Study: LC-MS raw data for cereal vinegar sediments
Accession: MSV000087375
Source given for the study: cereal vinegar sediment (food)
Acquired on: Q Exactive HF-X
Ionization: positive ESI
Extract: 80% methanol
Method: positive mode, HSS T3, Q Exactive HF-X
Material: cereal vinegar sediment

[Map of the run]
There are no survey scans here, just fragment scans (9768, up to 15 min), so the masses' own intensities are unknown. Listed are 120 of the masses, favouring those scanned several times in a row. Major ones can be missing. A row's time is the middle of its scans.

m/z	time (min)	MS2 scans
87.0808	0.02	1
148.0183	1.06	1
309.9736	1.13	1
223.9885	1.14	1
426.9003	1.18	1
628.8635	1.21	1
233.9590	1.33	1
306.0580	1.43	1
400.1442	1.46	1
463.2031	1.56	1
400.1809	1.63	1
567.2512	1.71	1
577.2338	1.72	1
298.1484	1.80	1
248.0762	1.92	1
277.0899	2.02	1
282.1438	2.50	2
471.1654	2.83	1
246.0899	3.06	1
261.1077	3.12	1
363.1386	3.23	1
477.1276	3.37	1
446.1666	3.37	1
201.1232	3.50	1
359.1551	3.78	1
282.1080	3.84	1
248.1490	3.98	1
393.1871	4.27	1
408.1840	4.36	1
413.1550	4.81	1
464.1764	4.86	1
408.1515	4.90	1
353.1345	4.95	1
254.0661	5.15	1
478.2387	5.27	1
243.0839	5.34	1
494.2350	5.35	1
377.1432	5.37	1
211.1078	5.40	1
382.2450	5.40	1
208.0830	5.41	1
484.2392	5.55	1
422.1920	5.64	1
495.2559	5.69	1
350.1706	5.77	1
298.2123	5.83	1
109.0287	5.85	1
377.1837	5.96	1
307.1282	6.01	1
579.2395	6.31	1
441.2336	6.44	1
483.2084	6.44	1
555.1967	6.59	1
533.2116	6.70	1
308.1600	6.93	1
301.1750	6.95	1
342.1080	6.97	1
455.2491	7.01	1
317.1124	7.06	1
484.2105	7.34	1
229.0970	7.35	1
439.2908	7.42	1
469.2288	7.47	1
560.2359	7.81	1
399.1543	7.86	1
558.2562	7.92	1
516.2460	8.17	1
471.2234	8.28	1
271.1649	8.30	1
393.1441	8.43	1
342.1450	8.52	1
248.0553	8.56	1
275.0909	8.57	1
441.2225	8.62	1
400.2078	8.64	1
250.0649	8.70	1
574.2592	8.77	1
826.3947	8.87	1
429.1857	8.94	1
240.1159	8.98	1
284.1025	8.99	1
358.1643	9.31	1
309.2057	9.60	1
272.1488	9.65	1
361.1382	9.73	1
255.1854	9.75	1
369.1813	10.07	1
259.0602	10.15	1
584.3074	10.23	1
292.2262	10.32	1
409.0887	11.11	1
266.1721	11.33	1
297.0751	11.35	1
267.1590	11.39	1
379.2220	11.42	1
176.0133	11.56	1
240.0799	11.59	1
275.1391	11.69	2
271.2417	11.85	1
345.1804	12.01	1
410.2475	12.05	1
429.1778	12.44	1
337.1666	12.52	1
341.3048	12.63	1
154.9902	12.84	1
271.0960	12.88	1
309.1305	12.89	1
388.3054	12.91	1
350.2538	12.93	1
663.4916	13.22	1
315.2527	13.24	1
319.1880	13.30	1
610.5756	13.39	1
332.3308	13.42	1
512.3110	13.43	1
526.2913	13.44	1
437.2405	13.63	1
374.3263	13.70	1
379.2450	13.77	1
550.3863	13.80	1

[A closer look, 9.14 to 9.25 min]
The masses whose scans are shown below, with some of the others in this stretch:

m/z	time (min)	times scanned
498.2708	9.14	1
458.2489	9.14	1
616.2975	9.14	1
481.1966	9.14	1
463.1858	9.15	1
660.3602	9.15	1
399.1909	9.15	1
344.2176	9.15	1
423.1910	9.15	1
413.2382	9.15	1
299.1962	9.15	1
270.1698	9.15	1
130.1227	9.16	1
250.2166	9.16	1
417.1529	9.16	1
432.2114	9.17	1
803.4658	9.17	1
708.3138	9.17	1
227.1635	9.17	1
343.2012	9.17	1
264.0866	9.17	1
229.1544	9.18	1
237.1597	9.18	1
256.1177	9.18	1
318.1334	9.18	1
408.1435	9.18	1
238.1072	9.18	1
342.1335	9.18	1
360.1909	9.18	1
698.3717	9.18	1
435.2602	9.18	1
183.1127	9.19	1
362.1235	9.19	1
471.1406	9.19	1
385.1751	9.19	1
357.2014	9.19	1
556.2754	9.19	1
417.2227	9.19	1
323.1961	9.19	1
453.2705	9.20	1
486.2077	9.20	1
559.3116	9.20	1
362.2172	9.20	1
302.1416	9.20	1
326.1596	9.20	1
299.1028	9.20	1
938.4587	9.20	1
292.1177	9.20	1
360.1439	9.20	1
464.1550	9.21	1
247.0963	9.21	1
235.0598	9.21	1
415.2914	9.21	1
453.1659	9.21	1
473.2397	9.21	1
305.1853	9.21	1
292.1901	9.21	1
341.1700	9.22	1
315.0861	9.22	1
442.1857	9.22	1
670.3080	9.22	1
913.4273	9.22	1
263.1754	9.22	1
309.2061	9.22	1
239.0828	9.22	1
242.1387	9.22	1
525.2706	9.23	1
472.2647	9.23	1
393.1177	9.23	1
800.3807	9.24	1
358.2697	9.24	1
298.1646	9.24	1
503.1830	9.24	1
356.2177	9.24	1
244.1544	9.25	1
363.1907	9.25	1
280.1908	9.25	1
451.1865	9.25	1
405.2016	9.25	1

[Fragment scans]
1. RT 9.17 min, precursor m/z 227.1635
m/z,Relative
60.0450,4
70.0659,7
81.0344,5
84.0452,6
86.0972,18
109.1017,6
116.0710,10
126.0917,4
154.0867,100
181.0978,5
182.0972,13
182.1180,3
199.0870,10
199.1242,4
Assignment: Small ions: 154.0867 C8H12NO2+, 109.1017 C8H13+. No confident formula. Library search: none.

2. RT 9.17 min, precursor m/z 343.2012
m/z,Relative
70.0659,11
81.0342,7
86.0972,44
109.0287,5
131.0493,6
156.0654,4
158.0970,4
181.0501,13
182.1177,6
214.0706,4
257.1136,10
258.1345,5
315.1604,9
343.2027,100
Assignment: Best ion formula, uncertain: C20H27N2O3+. (p = 0.56).
Peaks: 343.2027: C20H27N2O3+ precursor; 182.1177: C10H16NO2+; 158.0970: C11H12N+; 156.0654: C7H10NO3+; 131.0493: C9H7O+; 109.0287: C6H5O2+; 86.0972: C5H12N+; 81.0342: C5H5O+; 70.0659: C4H8N+

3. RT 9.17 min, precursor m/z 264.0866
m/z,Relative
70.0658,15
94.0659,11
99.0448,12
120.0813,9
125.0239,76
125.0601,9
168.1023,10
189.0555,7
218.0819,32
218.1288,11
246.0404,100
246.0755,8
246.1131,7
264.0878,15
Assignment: Likely formula C13H13NO5 ([M+H]+, ion C13H14NO5+). (p = 0.95).
Peaks: 264.0878: C13H14NO5+ precursor; 218.0819: C12H12NO3+ (loss of CH2O2); 189.0555: C11H9O3+ (loss of C2H5NO2); 125.0601: C7H9O2+; 125.0239: C6H5O3+; 120.0813: C8H10N+; 99.0448: C5H7O2+; 94.0659: C6H8N+; 70.0658: C4H8N+

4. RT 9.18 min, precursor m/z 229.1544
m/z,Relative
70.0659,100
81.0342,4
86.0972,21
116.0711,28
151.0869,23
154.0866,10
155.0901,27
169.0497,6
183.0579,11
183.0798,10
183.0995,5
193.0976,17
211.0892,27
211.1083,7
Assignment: Likely formula C11H20N2O3 ([M+H]+, ion C11H21N2O3+). (p = 0.89). Class: Carboxylic acids and derivatives.
Peaks: 154.0866: C8H12NO2+ (loss of C3H9NO); 151.0869: C8H11N2O+; 116.0711: C5H10NO2+; 86.0972: C5H12N+; 81.0342: C5H5O+; 70.0659: C4H8N+

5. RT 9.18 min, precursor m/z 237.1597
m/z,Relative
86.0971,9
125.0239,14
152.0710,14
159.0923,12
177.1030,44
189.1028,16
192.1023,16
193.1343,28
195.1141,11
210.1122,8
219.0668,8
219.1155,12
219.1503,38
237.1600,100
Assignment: Composition C13H21N2O2+; not identified further. (p = 1.00).
Peaks: 237.1600: C13H21N2O2+ precursor; 219.1503: C13H19N2O+ (loss of H2O); 195.1141: C10H15N2O2+ (loss of C3H6); 193.1343: C11H17N2O+ (loss of C2H4O); 192.1023: C11H14NO2+ (loss of C2H7N); 189.1028: C11H13N2O+; 177.1030: C10H13N2O+ (loss of C3H8O); 159.0923: C10H11N2+; 152.0710: C8H10NO2+ (loss of C5H11N); 86.0971: C5H12N+

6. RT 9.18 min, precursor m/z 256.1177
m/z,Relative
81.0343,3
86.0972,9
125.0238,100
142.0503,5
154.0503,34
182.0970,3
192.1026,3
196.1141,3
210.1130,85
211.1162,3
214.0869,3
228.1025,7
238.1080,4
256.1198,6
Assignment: Likely formula C12H17NO5 ([M+H]+, ion C12H18NO5+). (p = 1.00). Class: Carboxylic acids and derivatives.
Peaks: 256.1198: C12H18NO5+ precursor; 238.1080: C12H16NO4+ (loss of H2O); 210.1130: C11H16NO3+ (loss of CH2O2); 154.0503: C7H8NO3+; 142.0503: C6H8NO3+; 125.0238: C6H5O3+; 86.0972: C5H12N+

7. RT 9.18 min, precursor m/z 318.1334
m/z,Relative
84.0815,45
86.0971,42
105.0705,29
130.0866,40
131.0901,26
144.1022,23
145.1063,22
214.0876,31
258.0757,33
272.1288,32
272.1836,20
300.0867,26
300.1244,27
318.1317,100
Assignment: Losses from the precursor: H2O to 300.1244, CH2O2 to 272.1288. Formula candidates: C17H20NO5+, score 0.95. If right, neutral C17H19NO5, [M+H]+. If C17H20NO5+: fragments: 300.1244 C17H18NO4+, 272.1288 C16H18NO3+, 214.0876 C13H12NO2+, 144.1022 C7H14NO2+, 130.0866 C6H12NO2+, 105.0705 C8H9+, 86.0971 C5H12N+, 84.0815 C5H10N+. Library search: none.

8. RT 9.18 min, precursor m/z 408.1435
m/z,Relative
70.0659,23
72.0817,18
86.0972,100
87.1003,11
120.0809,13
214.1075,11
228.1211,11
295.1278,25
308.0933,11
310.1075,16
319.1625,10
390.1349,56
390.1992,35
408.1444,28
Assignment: Losses from the precursor: H2O to 390.1349. Small ions: 120.0809 C8H10N+, 86.0972 C5H12N+, 70.0659 C4H8N+. Often a marker: 86.0972 (leucine or isoleucine immonium), 70.0659 (proline immonium); isomers are possible. No confident formula. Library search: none.

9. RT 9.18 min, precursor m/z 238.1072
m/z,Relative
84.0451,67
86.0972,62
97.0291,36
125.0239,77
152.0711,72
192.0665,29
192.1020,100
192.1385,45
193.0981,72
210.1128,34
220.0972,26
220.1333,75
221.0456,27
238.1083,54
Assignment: Likely formula C12H15NO4 ([M+H]+, ion C12H16NO4+). (p = 0.83).
Peaks: 238.1083: C12H16NO4+ precursor; 220.0972: C12H14NO3+ (loss of H2O); 210.1128: C11H16NO3+ (loss of CO); 192.1020: C11H14NO2+ (loss of CH2O2); 192.0665: C10H10NO3+ (loss of C2H6O); 152.0711: C8H10NO2+ (loss of C4H6O2); 125.0239: C6H5O3+; 97.0291: C5H5O2+; 86.0972: C5H12N+; 84.0451: C4H6NO+

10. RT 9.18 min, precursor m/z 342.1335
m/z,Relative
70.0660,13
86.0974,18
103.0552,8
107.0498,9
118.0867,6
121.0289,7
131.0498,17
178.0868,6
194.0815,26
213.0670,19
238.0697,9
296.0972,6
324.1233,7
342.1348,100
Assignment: Best ion formula, uncertain: C19H20NO5+. A better scan would help confirm this. (p = 0.77).
Peaks: 342.1348: C19H20NO5+ precursor; 324.1233: C19H18NO4+ (loss of H2O); 194.0815: C10H12NO3+; 178.0868: C10H12NO2+; 131.0498: C9H7O+; 121.0289: C7H5O2+; 118.0867: C5H12NO2+; 107.0498: C7H7O+; 103.0552: C8H7+; 86.0974: C5H12N+; 70.0660: C4H8N+

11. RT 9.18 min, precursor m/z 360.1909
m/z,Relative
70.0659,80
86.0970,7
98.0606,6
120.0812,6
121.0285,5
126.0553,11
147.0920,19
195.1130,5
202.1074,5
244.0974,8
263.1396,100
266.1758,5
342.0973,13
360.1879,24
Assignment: Tentatively Pro-Pro-Phe, O=C(O)C(Cc1ccccc1)NC(=O)C1CCCN1C(=O)C1CCCN1 or a related isomer (C19H25N3O4, [M+H]+). (p = 0.52). Class: Polypeptides.
Peaks: 266.1758: C15H24NO3+ (loss of C4H2N2O); 263.1396: C14H19N2O3+ (loss of C5H7NO); 244.0974: C14H14NO3+; 202.1074: C9H16NO4+; 195.1130: C10H15N2O2+; 147.0920: C9H11N2+; 126.0553: C6H8NO2+; 121.0285: C7H5O2+; 120.0812: C8H10N+; 98.0606: C5H8NO+; 86.0970: C5H12N+; 70.0659: C4H8N+
Possible structures for C19H25N3O4 [M+H]+ (probability): Pro-Pro-Phe, O=C(O)C(Cc1ccccc1)NC(=O)C1CCCN1C(=O)C1CCCN1 (0.49); other (0.51)

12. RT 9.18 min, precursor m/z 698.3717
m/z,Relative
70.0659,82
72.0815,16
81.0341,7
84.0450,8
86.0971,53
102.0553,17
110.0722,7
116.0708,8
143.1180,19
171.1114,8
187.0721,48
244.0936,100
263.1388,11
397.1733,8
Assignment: Likely formula C31H51N7O11 ([M+H]+, ion C31H52N7O11+). (p = 0.85).
Peaks: 263.1388: C12H17N5O2+•; 244.0936: C9H14N3O5+; 187.0721: C7H11N2O4+; 143.1180: C7H15N2O+; 116.0708: C5H10NO2+; 110.0722: C5H8N3+; 102.0553: C4H8NO2+; 86.0971: C5H12N+; 84.0450: C4H6NO+; 81.0341: C5H5O+; 72.0815: C4H10N+; 70.0659: C4H8N+

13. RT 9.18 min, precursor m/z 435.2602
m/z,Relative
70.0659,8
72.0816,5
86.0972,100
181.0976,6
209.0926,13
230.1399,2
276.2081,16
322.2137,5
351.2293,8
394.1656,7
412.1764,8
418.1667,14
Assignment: Composition C22H35N4O5+; not identified further. Another ion of the same compound would help confirm this. (p = 0.95).
Peaks: 351.2293: C19H31N2O4+ (loss of C3H4N2O); 322.2137: C17H28N3O3+; 276.2081: C16H26N3O+; 209.0926: C10H13N2O3+; 181.0976: C9H13N2O2+; 86.0972: C5H12N+; 72.0816: C4H10N+; 70.0659: C4H8N+

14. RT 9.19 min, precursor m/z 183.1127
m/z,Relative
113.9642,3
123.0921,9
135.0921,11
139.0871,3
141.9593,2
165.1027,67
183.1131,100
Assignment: Composition C9H15N2O2+; not identified further. (p = 0.99).
Peaks: 183.1131: C9H15N2O2+ precursor; 165.1027: C9H13N2O+ (loss of H2O); 139.0871: C7H11N2O+ (loss of C2H4O); 135.0921: C8H11N2+ (loss of CH4O2); 123.0921: C7H11N2+ (loss of C2H4O2)

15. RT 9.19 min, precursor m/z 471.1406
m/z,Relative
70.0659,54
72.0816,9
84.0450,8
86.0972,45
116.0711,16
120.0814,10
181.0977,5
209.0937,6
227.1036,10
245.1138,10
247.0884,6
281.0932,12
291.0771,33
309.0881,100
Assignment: Small ions: 120.0814 C8H10N+, 116.0711 C5H10NO2+, 86.0972 C5H12N+, 84.0450 C4H6NO+, 72.0816 C4H10N+, 70.0659 C4H8N+. Often a marker: 86.0972 (leucine or isoleucine immonium), 70.0659 (proline immonium); isomers are possible. No confident formula. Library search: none.

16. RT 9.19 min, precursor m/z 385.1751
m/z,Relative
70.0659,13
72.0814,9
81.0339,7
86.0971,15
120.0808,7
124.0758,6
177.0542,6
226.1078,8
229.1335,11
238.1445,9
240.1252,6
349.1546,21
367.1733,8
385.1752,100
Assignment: Best ion formula, uncertain: C21H25N2O5+. (p = 0.72).
Peaks: 385.1752: C21H25N2O5+ precursor; 238.1445: C13H20NO3+; 226.1078: C11H16NO4+; 124.0758: C7H10NO+; 120.0808: C8H10N+; 86.0971: C5H12N+; 81.0339: C5H5O+; 72.0814: C4H10N+; 70.0659: C4H8N+

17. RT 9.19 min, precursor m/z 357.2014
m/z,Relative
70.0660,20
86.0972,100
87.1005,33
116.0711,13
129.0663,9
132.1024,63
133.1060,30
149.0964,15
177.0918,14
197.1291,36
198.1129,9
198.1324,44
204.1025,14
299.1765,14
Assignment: Best ion formula, uncertain: C17H29N2O6+. Another ion of the same compound would help confirm this. (p = 0.60).
Peaks: 198.1129: C10H16NO3+; 197.1291: C10H17N2O2+; 177.0918: C11H13O2+; 149.0964: C10H13O+; 132.1024: C6H14NO2+; 129.0663: C5H9N2O2+; 116.0711: C5H10NO2+; 86.0972: C5H12N+; 70.0660: C4H8N+

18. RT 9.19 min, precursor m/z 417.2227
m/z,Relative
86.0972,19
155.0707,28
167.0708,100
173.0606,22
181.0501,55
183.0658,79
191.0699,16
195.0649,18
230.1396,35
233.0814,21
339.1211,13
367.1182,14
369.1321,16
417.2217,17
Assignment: Best ion formula, uncertain: C19H33N2O8+. (p = 0.56).
Peaks: 417.2217: C19H33N2O8+ precursor; 230.1396: C11H20NO4+; 183.0658: C9H11O4+; 181.0501: C9H9O4+; 173.0606: C11H9O2+; 167.0708: C9H11O3+; 155.0707: C8H11O3+; 86.0972: C5H12N+

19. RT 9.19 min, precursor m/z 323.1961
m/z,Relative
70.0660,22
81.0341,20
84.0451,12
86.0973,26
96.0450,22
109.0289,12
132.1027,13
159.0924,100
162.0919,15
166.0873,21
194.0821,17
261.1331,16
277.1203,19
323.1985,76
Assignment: Best ion formula, uncertain: C17H27N2O4+. A better scan would help confirm this. (p = 0.78).
Peaks: 323.1985: C17H27N2O4+ precursor; 194.0821: C10H12NO3+; 166.0873: C9H12NO2+; 162.0919: C10H12NO+; 159.0924: C10H11N2+; 132.1027: C6H14NO2+; 109.0289: C6H5O2+; 96.0450: C5H6NO+; 86.0973: C5H12N+; 84.0451: C4H6NO+; 81.0341: C5H5O+; 70.0660: C4H8N+

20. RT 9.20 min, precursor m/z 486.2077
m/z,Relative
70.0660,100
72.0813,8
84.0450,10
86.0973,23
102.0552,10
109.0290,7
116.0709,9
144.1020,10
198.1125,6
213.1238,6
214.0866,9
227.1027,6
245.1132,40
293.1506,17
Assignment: Small ions: 144.1020 C7H14NO2+, 116.0709 C5H10NO2+, 109.0290 C6H5O2+, 102.0552 C4H8NO2+, 84.0450 C4H6NO+, 72.0813 C4H10N+. No confident formula. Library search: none.

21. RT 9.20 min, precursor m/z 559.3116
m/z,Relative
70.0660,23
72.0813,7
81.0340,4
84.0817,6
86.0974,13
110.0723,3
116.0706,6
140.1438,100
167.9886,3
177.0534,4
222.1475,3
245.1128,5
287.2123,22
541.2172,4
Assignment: Small ions: 140.1438 C9H18N+, 116.0706 C5H10NO2+, 72.0813 C4H10N+. No confident formula. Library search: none.

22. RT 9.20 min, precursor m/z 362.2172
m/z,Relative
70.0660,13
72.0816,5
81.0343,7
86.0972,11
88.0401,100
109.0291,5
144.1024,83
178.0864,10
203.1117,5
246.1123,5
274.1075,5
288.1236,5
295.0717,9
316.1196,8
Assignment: Best ion formula, uncertain: C17H32NO7+. This spectrum alone may not be enough to confirm it. (p = 0.53).
Peaks: 178.0864: C10H12NO2+; 144.1024: C7H14NO2+; 109.0291: C6H5O2+; 88.0401: C3H6NO2+; 86.0972: C5H12N+; 81.0343: C5H5O+; 72.0816: C4H10N+; 70.0660: C4H8N+

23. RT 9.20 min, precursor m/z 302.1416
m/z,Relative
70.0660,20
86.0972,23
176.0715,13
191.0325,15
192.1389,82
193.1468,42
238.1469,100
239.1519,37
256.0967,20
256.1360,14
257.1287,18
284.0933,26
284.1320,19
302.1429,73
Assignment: Losses from the precursor: H2O to 284.1320. Small ions: 86.0972 C5H12N+. Often a marker: 86.0972 (leucine or isoleucine immonium); isomers are possible. No confident formula. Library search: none.

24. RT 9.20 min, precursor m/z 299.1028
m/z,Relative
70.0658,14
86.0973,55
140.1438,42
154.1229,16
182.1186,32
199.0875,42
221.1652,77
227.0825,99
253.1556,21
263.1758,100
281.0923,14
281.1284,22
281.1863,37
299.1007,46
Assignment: Best ion formula, uncertain: C16H15N2O4+.

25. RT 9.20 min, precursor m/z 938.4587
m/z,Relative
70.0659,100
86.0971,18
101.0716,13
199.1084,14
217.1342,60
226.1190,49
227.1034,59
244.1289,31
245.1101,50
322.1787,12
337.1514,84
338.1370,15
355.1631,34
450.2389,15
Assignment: Small ions: 101.0716 C4H9N2O+, 86.0971 C5H12N+, 70.0659 C4H8N+. Often a marker: 86.0971 (leucine or isoleucine immonium), 70.0659 (proline immonium); isomers are possible. No confident formula. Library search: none.

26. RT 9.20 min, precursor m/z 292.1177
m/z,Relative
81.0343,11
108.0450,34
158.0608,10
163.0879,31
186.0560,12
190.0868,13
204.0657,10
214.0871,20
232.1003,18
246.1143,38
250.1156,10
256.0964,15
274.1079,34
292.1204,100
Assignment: Best ion formula, uncertain: C15H18NO5+. (p = 0.84).
Peaks: 292.1204: C15H18NO5+ precursor; 274.1079: C15H16NO4+ (loss of H2O); 246.1143: C14H16NO3+ (loss of CH2O2); 214.0871: C13H12NO2+ (loss of C2H6O3); 204.0657: C11H10NO3+ (loss of C4H8O2); 190.0868: C11H12NO2+; 186.0560: C11H8NO2+; 158.0608: C10H8NO+; 108.0450: C6H6NO+; 81.0343: C5H5O+

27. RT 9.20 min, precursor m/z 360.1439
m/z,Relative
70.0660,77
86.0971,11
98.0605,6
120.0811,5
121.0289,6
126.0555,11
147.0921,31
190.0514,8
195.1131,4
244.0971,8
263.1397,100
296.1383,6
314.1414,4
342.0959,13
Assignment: Best ion formula, uncertain: C19H22NO6+. This spectrum alone may not be enough to confirm it.

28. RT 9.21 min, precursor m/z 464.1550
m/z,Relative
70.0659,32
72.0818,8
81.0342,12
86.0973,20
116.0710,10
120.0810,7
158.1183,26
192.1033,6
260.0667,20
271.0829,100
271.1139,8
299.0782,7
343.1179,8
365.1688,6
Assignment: Small ions: 158.1183 C8H16NO2+, 120.0810 C8H10N+, 116.0710 C5H10NO2+, 86.0973 C5H12N+, 81.0342 C5H5O+, 70.0659 C4H8N+. Often a marker: 86.0973 (leucine or isoleucine immonium), 70.0659 (proline immonium); isomers are possible. No confident formula. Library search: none.

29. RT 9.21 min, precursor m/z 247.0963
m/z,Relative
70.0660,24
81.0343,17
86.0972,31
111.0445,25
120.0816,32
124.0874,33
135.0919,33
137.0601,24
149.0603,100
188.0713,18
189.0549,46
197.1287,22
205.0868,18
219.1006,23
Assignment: Losses from the precursor: C2H2O to 205.0868. Small ions: 135.0919 C8H11N2+, 124.0874 C6H10N3+, 111.0445 C6H7O2+, 86.0972 C5H12N+, 81.0343 C5H5O+. Often a marker: 86.0972 (leucine or isoleucine immonium); isomers are possible. No confident formula. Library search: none.

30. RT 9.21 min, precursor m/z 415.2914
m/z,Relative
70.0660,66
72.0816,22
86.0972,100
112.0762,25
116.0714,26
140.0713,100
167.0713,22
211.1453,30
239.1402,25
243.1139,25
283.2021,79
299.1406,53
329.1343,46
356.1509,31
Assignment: Small ions: 167.0713 C9H11O3+, 140.0713 C7H10NO2+, 116.0714 C5H10NO2+, 112.0762 C6H10NO+, 86.0972 C5H12N+, 72.0816 C4H10N+. Often a marker: 86.0972 (leucine or isoleucine immonium); isomers are possible. Formula candidates: C20H39N4O5+, score 0.18. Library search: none.

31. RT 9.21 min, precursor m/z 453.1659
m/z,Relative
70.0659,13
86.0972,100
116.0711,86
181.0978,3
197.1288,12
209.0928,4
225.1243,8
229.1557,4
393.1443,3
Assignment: Small ions: 116.0711 C5H10NO2+, 86.0972 C5H12N+, 70.0659 C4H8N+. Often a marker: 86.0972 (leucine or isoleucine immonium); isomers are possible. Formula candidates: C24H25N2O7+, score 0.35. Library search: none.

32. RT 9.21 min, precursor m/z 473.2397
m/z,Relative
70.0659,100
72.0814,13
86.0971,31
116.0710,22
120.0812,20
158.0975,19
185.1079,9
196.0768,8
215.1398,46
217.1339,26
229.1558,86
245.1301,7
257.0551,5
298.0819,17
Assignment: Small ions: 158.0975 C11H12N+, 120.0812 C8H10N+, 116.0710 C5H10NO2+, 86.0971 C5H12N+, 72.0814 C4H10N+, 70.0659 C4H8N+. Often a marker: 120.0812 (phenylalanine immonium), 86.0971 (leucine or isoleucine immonium), 70.0659 (proline immonium); isomers are possible. No confident formula. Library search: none.

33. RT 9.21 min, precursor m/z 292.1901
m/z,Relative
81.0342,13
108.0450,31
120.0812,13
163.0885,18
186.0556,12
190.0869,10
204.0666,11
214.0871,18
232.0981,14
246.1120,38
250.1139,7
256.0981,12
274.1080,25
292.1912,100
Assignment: Best ion formula, uncertain: C17H26NO3+.

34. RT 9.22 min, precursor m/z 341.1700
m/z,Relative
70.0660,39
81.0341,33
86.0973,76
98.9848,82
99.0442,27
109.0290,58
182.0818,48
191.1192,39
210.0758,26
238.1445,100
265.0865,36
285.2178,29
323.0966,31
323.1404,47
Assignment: Best ion formula, uncertain: C16H25N2O6+. (p = 0.89).
Peaks: 238.1445: C13H20NO3+; 191.1192: C11H15N2O+; 182.0818: C9H12NO3+; 109.0290: C6H5O2+; 99.0442: C5H7O2+; 86.0973: C5H12N+; 81.0341: C5H5O+; 70.0660: C4H8N+

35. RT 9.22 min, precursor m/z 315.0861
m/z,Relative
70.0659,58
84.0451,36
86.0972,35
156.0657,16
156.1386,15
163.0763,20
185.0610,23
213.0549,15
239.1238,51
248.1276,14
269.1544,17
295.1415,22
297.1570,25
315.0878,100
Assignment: Small ions: 156.0657 C7H10NO3+, 86.0972 C5H12N+, 84.0451 C4H6NO+, 70.0659 C4H8N+. Often a marker: 86.0972 (leucine or isoleucine immonium), 84.0451 (glutamate or glutamine fragment), 70.0659 (proline immonium); isomers are possible. No confident formula. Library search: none.

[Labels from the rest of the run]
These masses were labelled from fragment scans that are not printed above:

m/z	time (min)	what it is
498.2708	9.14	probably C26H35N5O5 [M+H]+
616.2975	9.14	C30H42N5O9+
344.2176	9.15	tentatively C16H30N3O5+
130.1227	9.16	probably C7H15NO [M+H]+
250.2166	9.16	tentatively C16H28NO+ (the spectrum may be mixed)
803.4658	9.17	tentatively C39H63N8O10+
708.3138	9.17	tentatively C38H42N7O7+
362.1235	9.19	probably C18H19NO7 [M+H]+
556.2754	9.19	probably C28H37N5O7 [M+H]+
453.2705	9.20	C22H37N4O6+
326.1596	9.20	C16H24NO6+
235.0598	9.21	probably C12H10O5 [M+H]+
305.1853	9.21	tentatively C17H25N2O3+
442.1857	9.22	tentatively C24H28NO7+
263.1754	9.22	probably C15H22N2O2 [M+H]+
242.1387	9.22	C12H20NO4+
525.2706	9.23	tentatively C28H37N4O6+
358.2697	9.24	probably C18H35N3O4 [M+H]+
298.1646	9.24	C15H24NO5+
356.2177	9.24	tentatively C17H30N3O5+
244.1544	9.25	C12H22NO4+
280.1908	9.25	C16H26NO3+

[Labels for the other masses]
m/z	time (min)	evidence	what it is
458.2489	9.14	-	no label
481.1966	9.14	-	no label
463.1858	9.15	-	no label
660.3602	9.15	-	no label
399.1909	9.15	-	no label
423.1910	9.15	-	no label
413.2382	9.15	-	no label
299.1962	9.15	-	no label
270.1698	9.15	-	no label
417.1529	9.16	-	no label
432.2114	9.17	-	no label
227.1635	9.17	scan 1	no label
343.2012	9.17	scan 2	tentatively C20H27N2O3+
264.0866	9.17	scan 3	probably C13H13NO5 [M+H]+
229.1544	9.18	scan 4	probably C11H20N2O3 [M+H]+
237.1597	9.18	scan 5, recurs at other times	C13H21N2O2+ (perhaps background, or a peak's tail)
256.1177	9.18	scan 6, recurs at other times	probably C12H17NO5 [M+H]+ (perhaps background, or a peak's tail)
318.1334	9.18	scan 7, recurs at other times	no label (perhaps background, or a peak's tail)
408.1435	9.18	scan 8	no label
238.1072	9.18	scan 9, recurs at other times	probably C12H15NO4 [M+H]+ (perhaps background, or a peak's tail)
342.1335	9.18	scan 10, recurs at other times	tentatively C19H20NO5+ (perhaps background, or a peak's tail)
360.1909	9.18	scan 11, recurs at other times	tentatively Pro-Pro-Phe or an isomer, C19H25N3O4 [M+H]+ (perhaps background, or a peak's tail)
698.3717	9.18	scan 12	probably C31H51N7O11 [M+H]+
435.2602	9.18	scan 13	probably C22H35N4O5+
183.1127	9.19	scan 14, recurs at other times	C9H15N2O2+ (perhaps background, or a peak's tail)
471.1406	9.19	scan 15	no label
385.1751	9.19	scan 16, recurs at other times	tentatively C21H25N2O5+ (perhaps background, or a peak's tail)
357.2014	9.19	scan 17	tentatively C17H29N2O6+
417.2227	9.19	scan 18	tentatively C19H33N2O8+
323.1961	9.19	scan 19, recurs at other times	tentatively C17H27N2O4+ (perhaps background, or a peak's tail)
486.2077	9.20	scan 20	no label
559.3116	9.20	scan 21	no label
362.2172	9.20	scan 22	tentatively C17H32NO7+
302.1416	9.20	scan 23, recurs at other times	no label (perhaps background, or a peak's tail)
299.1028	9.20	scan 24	tentatively C16H15N2O4+
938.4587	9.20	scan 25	no label
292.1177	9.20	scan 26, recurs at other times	tentatively C15H18NO5+ (perhaps background, or a peak's tail)
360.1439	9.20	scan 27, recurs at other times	tentatively C19H22NO6+ (perhaps background, or a peak's tail)
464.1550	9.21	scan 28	no label
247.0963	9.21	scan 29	no label
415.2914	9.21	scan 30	no label
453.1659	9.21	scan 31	no label
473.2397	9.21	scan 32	no label
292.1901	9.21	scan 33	tentatively C17H26NO3+
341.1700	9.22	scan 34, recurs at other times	tentatively C16H25N2O6+ (perhaps background, or a peak's tail)
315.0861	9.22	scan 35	no label
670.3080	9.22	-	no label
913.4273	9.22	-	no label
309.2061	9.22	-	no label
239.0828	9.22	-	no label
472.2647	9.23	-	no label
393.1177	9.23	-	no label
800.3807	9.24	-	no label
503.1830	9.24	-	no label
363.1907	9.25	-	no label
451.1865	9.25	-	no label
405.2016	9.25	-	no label